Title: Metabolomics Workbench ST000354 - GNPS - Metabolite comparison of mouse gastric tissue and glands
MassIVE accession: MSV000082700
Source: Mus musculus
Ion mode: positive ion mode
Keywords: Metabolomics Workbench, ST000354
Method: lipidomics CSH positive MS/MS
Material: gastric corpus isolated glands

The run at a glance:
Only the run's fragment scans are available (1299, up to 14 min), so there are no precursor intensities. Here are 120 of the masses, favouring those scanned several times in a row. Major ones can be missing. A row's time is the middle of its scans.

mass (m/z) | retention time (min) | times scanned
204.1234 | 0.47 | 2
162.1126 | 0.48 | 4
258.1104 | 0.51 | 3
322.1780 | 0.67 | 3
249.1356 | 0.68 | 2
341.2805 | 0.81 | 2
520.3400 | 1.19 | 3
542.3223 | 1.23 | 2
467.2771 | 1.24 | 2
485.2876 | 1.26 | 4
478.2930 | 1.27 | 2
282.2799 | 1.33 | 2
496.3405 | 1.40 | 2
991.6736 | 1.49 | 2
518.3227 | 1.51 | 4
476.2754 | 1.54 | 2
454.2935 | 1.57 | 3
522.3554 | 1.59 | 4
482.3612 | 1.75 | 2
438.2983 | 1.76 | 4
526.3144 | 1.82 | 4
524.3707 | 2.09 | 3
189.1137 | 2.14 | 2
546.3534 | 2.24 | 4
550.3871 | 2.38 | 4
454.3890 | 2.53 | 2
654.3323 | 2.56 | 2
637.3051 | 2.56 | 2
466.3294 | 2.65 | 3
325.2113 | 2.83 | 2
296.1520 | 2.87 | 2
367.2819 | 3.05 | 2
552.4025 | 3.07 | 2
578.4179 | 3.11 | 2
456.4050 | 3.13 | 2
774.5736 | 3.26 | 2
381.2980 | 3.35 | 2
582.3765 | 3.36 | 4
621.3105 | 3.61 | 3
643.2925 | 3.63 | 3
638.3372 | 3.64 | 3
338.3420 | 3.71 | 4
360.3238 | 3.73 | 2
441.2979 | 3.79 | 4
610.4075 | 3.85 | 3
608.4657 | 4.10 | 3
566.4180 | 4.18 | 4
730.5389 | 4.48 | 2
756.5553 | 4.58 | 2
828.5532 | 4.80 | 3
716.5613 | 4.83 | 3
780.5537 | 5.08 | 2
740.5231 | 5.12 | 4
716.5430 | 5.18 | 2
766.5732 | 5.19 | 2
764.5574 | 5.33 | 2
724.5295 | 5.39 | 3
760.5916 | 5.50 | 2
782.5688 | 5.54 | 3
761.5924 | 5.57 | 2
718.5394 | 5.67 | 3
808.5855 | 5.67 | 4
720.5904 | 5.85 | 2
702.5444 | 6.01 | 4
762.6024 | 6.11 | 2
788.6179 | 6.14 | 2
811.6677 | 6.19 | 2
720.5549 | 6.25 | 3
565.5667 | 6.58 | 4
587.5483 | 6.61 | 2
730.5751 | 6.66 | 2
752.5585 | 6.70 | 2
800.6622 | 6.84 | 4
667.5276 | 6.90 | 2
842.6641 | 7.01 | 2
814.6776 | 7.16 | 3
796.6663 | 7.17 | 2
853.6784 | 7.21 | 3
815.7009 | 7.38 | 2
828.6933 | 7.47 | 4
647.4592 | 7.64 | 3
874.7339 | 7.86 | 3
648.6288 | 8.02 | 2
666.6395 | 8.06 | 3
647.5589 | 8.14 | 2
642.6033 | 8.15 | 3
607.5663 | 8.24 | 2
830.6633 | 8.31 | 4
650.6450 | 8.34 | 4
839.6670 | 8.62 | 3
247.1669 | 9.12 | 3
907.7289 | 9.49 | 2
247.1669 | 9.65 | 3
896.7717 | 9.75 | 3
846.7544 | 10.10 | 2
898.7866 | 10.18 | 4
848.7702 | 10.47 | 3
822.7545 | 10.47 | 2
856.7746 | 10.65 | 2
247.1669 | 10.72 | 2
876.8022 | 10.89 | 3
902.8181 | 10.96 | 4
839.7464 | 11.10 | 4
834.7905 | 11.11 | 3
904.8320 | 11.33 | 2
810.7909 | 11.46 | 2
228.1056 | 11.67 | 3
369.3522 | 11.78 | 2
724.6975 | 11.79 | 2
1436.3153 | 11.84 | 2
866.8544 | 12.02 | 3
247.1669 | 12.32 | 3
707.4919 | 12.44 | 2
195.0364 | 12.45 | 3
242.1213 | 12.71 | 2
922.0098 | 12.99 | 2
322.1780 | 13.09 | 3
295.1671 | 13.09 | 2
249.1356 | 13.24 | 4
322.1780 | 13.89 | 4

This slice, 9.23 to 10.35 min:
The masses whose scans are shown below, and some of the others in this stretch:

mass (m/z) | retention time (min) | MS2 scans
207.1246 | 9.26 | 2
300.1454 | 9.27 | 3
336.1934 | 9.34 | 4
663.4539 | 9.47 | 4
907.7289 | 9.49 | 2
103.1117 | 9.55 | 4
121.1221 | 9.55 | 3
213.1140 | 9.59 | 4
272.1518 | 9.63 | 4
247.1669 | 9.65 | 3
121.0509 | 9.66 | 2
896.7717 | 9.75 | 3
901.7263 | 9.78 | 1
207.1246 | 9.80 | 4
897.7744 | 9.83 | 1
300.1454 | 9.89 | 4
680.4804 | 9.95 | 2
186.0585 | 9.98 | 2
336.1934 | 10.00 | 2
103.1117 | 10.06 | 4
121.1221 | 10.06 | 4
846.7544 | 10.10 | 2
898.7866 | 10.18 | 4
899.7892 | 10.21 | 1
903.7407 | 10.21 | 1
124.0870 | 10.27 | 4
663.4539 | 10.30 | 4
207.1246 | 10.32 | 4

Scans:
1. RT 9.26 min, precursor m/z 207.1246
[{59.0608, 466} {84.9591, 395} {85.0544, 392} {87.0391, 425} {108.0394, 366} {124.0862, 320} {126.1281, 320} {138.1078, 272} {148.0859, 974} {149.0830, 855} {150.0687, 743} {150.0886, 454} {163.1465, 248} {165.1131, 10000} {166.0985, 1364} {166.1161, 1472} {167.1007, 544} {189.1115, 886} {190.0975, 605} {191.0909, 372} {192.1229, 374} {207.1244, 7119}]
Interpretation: C10H15N4O+; most likely C10H14N4O as [M+H]+. No structure assigned. Estimated probability 0.82.
Assigned peaks:
207.1244 C10H15N4O+ precursor
190.0975 C10H12N3O+ (NH3 lost)
165.1131 C8H13N4+ (C2H2O lost)
149.0830 C7H9N4+ (C3H6O lost)
148.0859 C8H10N3+ (C2H5NO lost)
59.0608 C2H7N2+

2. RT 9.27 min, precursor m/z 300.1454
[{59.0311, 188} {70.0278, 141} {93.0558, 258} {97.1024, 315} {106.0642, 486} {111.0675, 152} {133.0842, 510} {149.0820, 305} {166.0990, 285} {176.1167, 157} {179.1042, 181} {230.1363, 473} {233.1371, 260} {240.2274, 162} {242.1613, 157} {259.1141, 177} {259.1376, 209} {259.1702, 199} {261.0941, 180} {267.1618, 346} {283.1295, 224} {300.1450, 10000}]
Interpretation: By mass alone: 149.0820 C7H9N4+. No confident formula. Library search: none.

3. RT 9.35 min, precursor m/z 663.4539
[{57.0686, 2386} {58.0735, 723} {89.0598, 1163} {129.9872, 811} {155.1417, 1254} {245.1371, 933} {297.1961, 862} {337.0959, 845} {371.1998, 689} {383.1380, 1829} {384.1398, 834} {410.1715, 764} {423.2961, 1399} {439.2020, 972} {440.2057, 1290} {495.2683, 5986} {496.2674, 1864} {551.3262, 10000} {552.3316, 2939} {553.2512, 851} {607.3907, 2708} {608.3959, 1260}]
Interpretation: [M+H]+ of C42H63O4P; a weak lead is Tris(2,4-di-tert-butylphenyl)phosphate, CC(C)(C)c1ccc(OP(=O)(Oc2ccc(C(C)(C)C)cc2C(C)(C)C)Oc2ccc(C(C)(C)C)cc2C(C)(C)C)c(C(C)(C)C)c1 or something close to it.

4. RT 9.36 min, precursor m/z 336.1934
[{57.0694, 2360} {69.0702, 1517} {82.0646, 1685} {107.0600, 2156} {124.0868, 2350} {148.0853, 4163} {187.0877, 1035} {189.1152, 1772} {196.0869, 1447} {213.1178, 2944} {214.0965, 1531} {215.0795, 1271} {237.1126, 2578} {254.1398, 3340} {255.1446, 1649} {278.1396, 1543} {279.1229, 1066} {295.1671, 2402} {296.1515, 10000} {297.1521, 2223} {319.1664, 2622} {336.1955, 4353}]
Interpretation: Neutral losses: NH3 to 319.1664. By mass alone: 124.0868 C6H10N3+, 107.0600 C6H7N2+, 82.0646 C5H8N+, 69.0702 C5H9+, 57.0694 C4H9+. No confident formula. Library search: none.

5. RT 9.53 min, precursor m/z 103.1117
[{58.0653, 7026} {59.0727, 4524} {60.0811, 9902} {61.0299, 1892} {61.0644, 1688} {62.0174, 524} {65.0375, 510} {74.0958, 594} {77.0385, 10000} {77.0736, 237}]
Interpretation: Ion formula probably C6H15O+. This scan alone may not settle the call. Much of the strong signal is not assigned to this ion.

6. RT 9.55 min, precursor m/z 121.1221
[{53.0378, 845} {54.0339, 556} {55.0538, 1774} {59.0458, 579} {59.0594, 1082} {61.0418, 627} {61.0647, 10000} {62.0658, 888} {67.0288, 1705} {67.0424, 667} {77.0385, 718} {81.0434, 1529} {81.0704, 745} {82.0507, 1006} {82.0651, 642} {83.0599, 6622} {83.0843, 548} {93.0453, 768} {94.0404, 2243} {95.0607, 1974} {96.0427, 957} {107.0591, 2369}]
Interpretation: Ion formula probably C6H17O2+. This ion alone may not settle the call.

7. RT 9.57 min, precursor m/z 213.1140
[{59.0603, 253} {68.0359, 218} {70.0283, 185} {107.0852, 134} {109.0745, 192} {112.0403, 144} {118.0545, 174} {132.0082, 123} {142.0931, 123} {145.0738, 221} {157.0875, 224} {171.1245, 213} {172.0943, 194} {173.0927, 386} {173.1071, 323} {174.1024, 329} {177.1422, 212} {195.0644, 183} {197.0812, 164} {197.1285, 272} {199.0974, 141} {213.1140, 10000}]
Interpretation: Ion formula probably C12H13N4+. This ion alone may not settle the call.

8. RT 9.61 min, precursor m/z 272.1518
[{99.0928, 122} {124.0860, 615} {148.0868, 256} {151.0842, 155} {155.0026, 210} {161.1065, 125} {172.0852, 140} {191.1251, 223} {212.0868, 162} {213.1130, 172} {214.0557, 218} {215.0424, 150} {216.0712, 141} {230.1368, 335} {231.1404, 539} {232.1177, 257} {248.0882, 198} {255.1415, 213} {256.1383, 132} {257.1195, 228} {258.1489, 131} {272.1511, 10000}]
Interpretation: By mass alone: 148.0868 C8H10N3+. No confident formula. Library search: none.

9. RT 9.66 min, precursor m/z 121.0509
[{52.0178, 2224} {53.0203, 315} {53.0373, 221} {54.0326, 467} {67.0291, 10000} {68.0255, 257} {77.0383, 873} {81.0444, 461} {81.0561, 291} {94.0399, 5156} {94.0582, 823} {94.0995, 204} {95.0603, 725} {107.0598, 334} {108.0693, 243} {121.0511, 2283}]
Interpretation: Tentatively Purine, c1ncc2nc[nH]c2n1 (C5H4N4, [M+H]+). This spectrum alone may not be enough to confirm it. Estimated probability 0.59.
Assigned peaks:
121.0511 C5H5N4+ precursor
94.0399 C4H4N3+ (HCN lost)
81.0444 C4H5N2+ (CN2 lost)
67.0291 C3H3N2+ (C2H2N2 lost)
52.0178 C3H2N+ (C2H3N3 lost)
Structure candidates for C5H4N4 [M+H]+, most likely first:
Purine, c1ncc2nc[nH]c2n1: 0.59
something else: 0.41

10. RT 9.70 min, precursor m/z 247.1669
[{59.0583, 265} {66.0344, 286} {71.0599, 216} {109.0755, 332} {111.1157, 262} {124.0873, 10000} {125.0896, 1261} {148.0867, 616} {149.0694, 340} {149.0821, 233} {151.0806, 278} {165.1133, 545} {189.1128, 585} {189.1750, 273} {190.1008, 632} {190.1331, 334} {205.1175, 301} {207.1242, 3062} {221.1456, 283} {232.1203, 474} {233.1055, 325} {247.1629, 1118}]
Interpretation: The ion is C12H19N6+. This scan alone may not settle the call. Estimated probability 0.97.
Assigned peaks:
189.1128 C10H13N4+ (C2H6N2 lost)
165.1133 C8H13N4+ (C4H6N2 lost)
148.0867 C8H10N3+ (C4H9N3 lost)
124.0873 C6H10N3+

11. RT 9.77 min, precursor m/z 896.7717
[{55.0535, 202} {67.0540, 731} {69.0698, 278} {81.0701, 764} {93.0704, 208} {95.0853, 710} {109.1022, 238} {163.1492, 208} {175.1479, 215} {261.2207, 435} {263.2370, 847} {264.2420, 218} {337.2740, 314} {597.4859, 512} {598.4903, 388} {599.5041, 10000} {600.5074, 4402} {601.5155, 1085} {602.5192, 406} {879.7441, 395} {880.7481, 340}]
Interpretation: triacylglycerol; TG 54:6; C57H98O6; [M+NH4]+.
Assigned peaks:
599.5041 C39H67O4+
597.4859 C39H65O4+
263.2370 C18H31O+
261.2207 C18H29O+
95.0853 C7H11+
81.0701 C6H9+
67.0540 C5H7+

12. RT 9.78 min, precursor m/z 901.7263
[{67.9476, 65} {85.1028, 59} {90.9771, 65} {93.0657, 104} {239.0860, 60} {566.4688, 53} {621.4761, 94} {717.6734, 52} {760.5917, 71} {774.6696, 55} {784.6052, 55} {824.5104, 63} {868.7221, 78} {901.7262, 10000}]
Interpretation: Comes out with scan 11, and together they fit one molecule, C57H98O6, as [M+NH4]+ there and [M+Na]+ here. That would make the ion C57H98NaO6+.

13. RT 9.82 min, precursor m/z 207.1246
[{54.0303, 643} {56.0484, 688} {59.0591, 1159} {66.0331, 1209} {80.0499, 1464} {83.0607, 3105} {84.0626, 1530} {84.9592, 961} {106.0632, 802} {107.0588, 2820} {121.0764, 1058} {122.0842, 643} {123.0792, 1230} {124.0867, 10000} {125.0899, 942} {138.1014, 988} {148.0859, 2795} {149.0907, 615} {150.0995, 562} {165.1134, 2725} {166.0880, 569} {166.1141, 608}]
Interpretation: C10H15N4O+; most likely C10H14N4O as [M+H]+. No structure assigned. Estimated probability 0.78.
Assigned peaks:
165.1134 C8H13N4+ (C2H2O lost)
148.0859 C8H10N3+ (C2H5NO lost)
124.0867 C6H10N3+ (C4H5NO lost)
123.0792 C6H9N3+•
121.0764 C7H9N2+ (C3H6N2O lost)
83.0607 C4H7N2+
80.0499 C5H6N+
66.0331 C4H4N+

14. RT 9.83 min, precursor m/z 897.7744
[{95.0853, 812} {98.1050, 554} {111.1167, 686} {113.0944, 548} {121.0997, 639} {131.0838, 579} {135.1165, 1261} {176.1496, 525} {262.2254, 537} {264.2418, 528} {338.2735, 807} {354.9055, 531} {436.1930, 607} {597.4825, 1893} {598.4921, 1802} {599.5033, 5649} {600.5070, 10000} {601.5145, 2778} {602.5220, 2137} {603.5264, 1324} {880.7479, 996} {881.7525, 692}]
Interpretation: The ion is C57H102NO6+. The selected precursor is its M+1 isotope peak.

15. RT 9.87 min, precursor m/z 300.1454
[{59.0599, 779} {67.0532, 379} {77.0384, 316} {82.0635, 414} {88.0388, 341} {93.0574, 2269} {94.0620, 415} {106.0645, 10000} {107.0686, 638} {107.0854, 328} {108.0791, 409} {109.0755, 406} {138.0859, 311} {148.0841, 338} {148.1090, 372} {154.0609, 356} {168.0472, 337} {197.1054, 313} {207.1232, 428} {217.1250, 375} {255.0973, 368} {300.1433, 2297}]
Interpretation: By mass alone: 106.0645 C7H8N+, 59.0599 C2H7N2+. Ranked ion formulas (unconfirmed): C15H18N5O2+, score 0.18; C14H22NO6+, score 0.12. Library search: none.

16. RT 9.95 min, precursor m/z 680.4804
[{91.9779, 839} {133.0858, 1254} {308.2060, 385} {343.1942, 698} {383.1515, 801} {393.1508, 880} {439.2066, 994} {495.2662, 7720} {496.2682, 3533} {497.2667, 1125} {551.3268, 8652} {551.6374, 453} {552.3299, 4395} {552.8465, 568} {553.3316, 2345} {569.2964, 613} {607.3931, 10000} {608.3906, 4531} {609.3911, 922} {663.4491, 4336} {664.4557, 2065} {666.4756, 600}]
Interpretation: Ion formula probably C42H67NO4P+. Estimated probability 0.86. Likely class: Organic phosphoric acids and derivatives.
Assigned peaks:
607.3931 C38H56O4P+ (C4H11N lost)
553.3316 C33H48NO4P+•
551.3268 C34H48O4P+
497.2667 C29H40NO4P+•
495.2662 C30H40O4P+

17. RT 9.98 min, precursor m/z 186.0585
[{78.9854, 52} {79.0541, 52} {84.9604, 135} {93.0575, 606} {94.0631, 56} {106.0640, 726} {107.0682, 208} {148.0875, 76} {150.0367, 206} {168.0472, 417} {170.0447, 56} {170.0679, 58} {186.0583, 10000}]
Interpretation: C8H12NO2S+; most likely C8H11NO2S as [M+H]+. No structure assigned. Estimated probability 0.76.
Assigned peaks:
186.0583 C8H12NO2S+ precursor
168.0472 C8H10NOS+ (H2O lost)
150.0367 C8H8NS+ (2 H2O lost)
93.0575 C6H7N+•
79.0541 C6H7+
78.9854 CH3O2S+

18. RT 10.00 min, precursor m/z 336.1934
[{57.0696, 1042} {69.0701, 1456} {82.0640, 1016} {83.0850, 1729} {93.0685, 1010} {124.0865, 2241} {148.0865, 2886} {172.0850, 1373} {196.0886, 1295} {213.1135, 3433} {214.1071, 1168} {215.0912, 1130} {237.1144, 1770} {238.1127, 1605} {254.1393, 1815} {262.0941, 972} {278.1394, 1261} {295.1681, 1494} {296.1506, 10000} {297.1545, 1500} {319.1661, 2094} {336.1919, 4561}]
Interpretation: Neutral losses: NH3 to 319.1661. By mass alone: 148.0865 C8H10N3+, 124.0865 C6H10N3+, 83.0850 C6H11+, 69.0701 C5H9+, 57.0696 C4H9+. No confident formula. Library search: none.

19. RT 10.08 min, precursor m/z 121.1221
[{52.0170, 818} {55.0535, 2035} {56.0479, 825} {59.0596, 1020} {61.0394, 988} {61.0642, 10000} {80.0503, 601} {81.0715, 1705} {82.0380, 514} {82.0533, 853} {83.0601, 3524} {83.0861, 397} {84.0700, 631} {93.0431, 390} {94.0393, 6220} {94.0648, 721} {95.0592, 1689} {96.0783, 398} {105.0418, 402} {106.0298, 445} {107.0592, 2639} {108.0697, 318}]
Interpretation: Ion formula probably C6H17O2+. This ion alone may not settle the call.

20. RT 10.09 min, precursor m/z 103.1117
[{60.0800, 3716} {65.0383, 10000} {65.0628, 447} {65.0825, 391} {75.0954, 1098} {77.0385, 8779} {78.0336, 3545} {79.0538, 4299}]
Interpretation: C6H15O+; most likely C6H14O as [M+H]+. No structure assigned. Much of the strong signal is not assigned to this ion.

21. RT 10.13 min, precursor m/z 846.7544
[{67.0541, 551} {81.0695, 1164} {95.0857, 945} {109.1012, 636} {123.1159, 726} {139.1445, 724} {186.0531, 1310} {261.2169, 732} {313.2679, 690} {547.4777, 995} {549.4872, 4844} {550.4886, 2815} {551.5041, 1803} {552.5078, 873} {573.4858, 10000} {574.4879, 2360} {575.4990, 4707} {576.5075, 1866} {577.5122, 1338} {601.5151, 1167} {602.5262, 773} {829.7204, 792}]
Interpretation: triacylglycerol; TG 50:3; C53H96O6; [M+NH4]+.
Assigned peaks:
573.4858 C37H65O4+
551.5041 C35H67O4+
549.4872 C35H65O4+
186.0531 C8H10O5+•
123.1159 C9H15+
109.1012 C8H13+
95.0857 C7H11+
81.0695 C6H9+
67.0541 C5H7+

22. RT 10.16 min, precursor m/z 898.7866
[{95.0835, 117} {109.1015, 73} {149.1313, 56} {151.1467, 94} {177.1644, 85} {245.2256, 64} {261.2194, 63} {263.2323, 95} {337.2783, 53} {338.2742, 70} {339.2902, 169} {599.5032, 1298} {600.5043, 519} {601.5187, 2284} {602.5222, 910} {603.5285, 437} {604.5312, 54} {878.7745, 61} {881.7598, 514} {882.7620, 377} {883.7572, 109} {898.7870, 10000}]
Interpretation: [M+NH4]+ of TG 54:5, C57H100O6 (rule-based lipid annotation). Sum composition; the individual chains are not resolved.
Assigned peaks:
898.7870 C57H104NO6+ precursor
881.7598 C57H101O6+ (NH3 lost)
601.5187 C39H69O4+
599.5032 C39H67O4+
339.2902 C21H39O3+

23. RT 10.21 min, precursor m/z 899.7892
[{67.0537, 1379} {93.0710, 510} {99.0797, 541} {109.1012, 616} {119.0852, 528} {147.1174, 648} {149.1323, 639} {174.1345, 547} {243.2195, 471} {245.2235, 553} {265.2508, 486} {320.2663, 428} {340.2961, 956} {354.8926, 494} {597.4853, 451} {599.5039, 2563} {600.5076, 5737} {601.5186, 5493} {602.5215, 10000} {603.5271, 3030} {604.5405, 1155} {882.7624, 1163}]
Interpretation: The ion is C57H104NO6+. The selected precursor is its M+1 isotope peak.

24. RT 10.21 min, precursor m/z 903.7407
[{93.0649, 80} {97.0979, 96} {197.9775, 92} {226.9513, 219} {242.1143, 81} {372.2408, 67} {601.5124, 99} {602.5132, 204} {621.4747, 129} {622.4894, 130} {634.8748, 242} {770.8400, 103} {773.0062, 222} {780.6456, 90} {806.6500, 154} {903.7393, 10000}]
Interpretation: Appears at about the same time as scan 22, and together they fit one molecule, C57H100O6, as [M+NH4]+ there and [M+Na]+ here. That would make the ion C57H100NaO6+.

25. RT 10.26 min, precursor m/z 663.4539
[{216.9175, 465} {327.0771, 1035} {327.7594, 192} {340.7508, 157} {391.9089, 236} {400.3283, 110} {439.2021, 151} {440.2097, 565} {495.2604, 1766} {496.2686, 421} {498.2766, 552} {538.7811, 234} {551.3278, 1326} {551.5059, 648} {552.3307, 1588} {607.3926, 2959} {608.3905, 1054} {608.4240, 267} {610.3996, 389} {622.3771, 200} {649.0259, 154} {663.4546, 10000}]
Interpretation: The ion is C42H64O4P+. This scan alone may not settle the call.

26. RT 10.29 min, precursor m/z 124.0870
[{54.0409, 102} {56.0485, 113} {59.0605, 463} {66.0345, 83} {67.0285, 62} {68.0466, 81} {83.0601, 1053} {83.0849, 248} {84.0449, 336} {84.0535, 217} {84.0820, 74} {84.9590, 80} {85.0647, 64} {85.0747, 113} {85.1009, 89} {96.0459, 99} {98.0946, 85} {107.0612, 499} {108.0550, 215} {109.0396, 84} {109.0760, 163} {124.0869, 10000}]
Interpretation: The ion is C6H10N3+. Estimated probability 0.98. Likely class: Diazines. This scan alone may not settle the call.
Assigned peaks:
124.0869 C6H10N3+ precursor
108.0550 C5H6N3+ (CH4 lost)
107.0612 C6H7N2+ (NH3 lost)
83.0601 C4H7N2+ (C2H3N lost)
67.0285 C3H3N2+ (C3H7N lost)
66.0345 C4H4N+ (C2H6N2 lost)
59.0605 C2H7N2+ (C4H3N lost)
56.0485 C3H6N+ (C3H4N2 lost)

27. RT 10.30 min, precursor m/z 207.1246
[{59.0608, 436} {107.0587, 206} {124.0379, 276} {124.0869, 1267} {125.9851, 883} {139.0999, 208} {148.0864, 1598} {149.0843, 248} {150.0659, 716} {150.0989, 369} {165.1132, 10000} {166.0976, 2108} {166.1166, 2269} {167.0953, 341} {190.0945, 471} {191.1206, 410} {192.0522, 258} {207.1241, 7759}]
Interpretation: C10H15N4O+; most likely C10H14N4O as [M+H]+. No structure assigned. Estimated probability 0.84.
Assigned peaks:
207.1241 C10H15N4O+ precursor
166.0976 C8H12N3O+ (C2H3N lost)
165.1132 C8H13N4+ (C2H2O lost)
150.0659 C7H8N3O+ (C3H7N lost)
148.0864 C8H10N3+ (C2H5NO lost)
124.0869 C6H10N3+ (C4H5NO lost)
59.0608 C2H7N2+

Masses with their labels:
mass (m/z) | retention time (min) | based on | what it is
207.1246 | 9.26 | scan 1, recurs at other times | probably C10H14N4O [M+H]+ (perhaps background, or a peak's tail)
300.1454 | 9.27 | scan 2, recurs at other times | unassigned (perhaps background, or a peak's tail)
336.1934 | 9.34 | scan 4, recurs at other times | unassigned (perhaps background, or a peak's tail)
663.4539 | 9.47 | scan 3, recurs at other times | tentatively Tris(2,4-di-tert-butylphenyl)phosphate or an isomer, C42H63O4P [M+H]+, usually a lab contaminant (perhaps background, or a peak's tail)
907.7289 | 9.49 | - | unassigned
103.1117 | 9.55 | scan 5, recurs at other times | tentatively C6H15O+ (the spectrum may be mixed) (perhaps background, or a peak's tail)
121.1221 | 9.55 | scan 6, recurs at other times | tentatively C6H17O2+ (perhaps background, or a peak's tail)
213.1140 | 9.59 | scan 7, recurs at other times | tentatively C12H13N4+ (perhaps background, or a peak's tail)
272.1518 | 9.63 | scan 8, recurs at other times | unassigned (perhaps background, or a peak's tail)
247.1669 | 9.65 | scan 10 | probably C12H19N6+
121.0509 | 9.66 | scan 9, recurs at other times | tentatively Purine, C5H4N4 [M+H]+ (perhaps background, or a peak's tail)
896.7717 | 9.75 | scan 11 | TG 54:6, C57H98O6 [M+NH4]+
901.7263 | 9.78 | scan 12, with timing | probably [M+Na]+ of the molecule that gives 896.7717 (TG 54:6)
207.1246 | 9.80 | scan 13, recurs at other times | probably C10H14N4O [M+H]+ (perhaps background, or a peak's tail)
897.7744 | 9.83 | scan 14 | perhaps an isotope peak of C57H102NO6+
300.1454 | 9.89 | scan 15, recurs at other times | unassigned (perhaps background, or a peak's tail)
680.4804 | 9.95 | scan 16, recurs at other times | tentatively C42H67NO4P+ (perhaps background, or a peak's tail)
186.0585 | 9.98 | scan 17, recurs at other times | probably C8H11NO2S [M+H]+ (perhaps background, or a peak's tail)
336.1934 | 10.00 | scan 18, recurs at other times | unassigned (perhaps background, or a peak's tail)
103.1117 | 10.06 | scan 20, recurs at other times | probably C6H14O [M+H]+ (the spectrum may be mixed) (perhaps background, or a peak's tail)
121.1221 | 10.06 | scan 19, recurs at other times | tentatively C6H17O2+ (perhaps background, or a peak's tail)
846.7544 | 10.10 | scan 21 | TG 50:3, C53H96O6 [M+NH4]+
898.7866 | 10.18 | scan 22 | TG 54:5, C57H100O6 [M+NH4]+
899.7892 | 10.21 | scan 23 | perhaps an isotope peak of C57H104NO6+
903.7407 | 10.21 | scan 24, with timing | probably [M+Na]+ of the molecule that gives 898.7866 (TG 54:5)
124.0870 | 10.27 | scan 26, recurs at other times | probably C6H10N3+ (perhaps background, or a peak's tail)
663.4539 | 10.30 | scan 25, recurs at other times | probably C42H64O4P+ (perhaps background, or a peak's tail)
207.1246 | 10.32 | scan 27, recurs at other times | probably C10H14N4O [M+H]+ (perhaps background, or a peak's tail)

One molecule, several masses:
- At 9.75 min, 2 masses probably come from one molecule, TG 54:6 (C57H98O6): 896.7717 [M+NH4]+ and 901.7263 [M+Na]+.
- At 10.18 min, 2 masses probably come from one molecule, TG 54:5 (C57H100O6): 898.7866 [M+NH4]+ and 903.7407 [M+Na]+.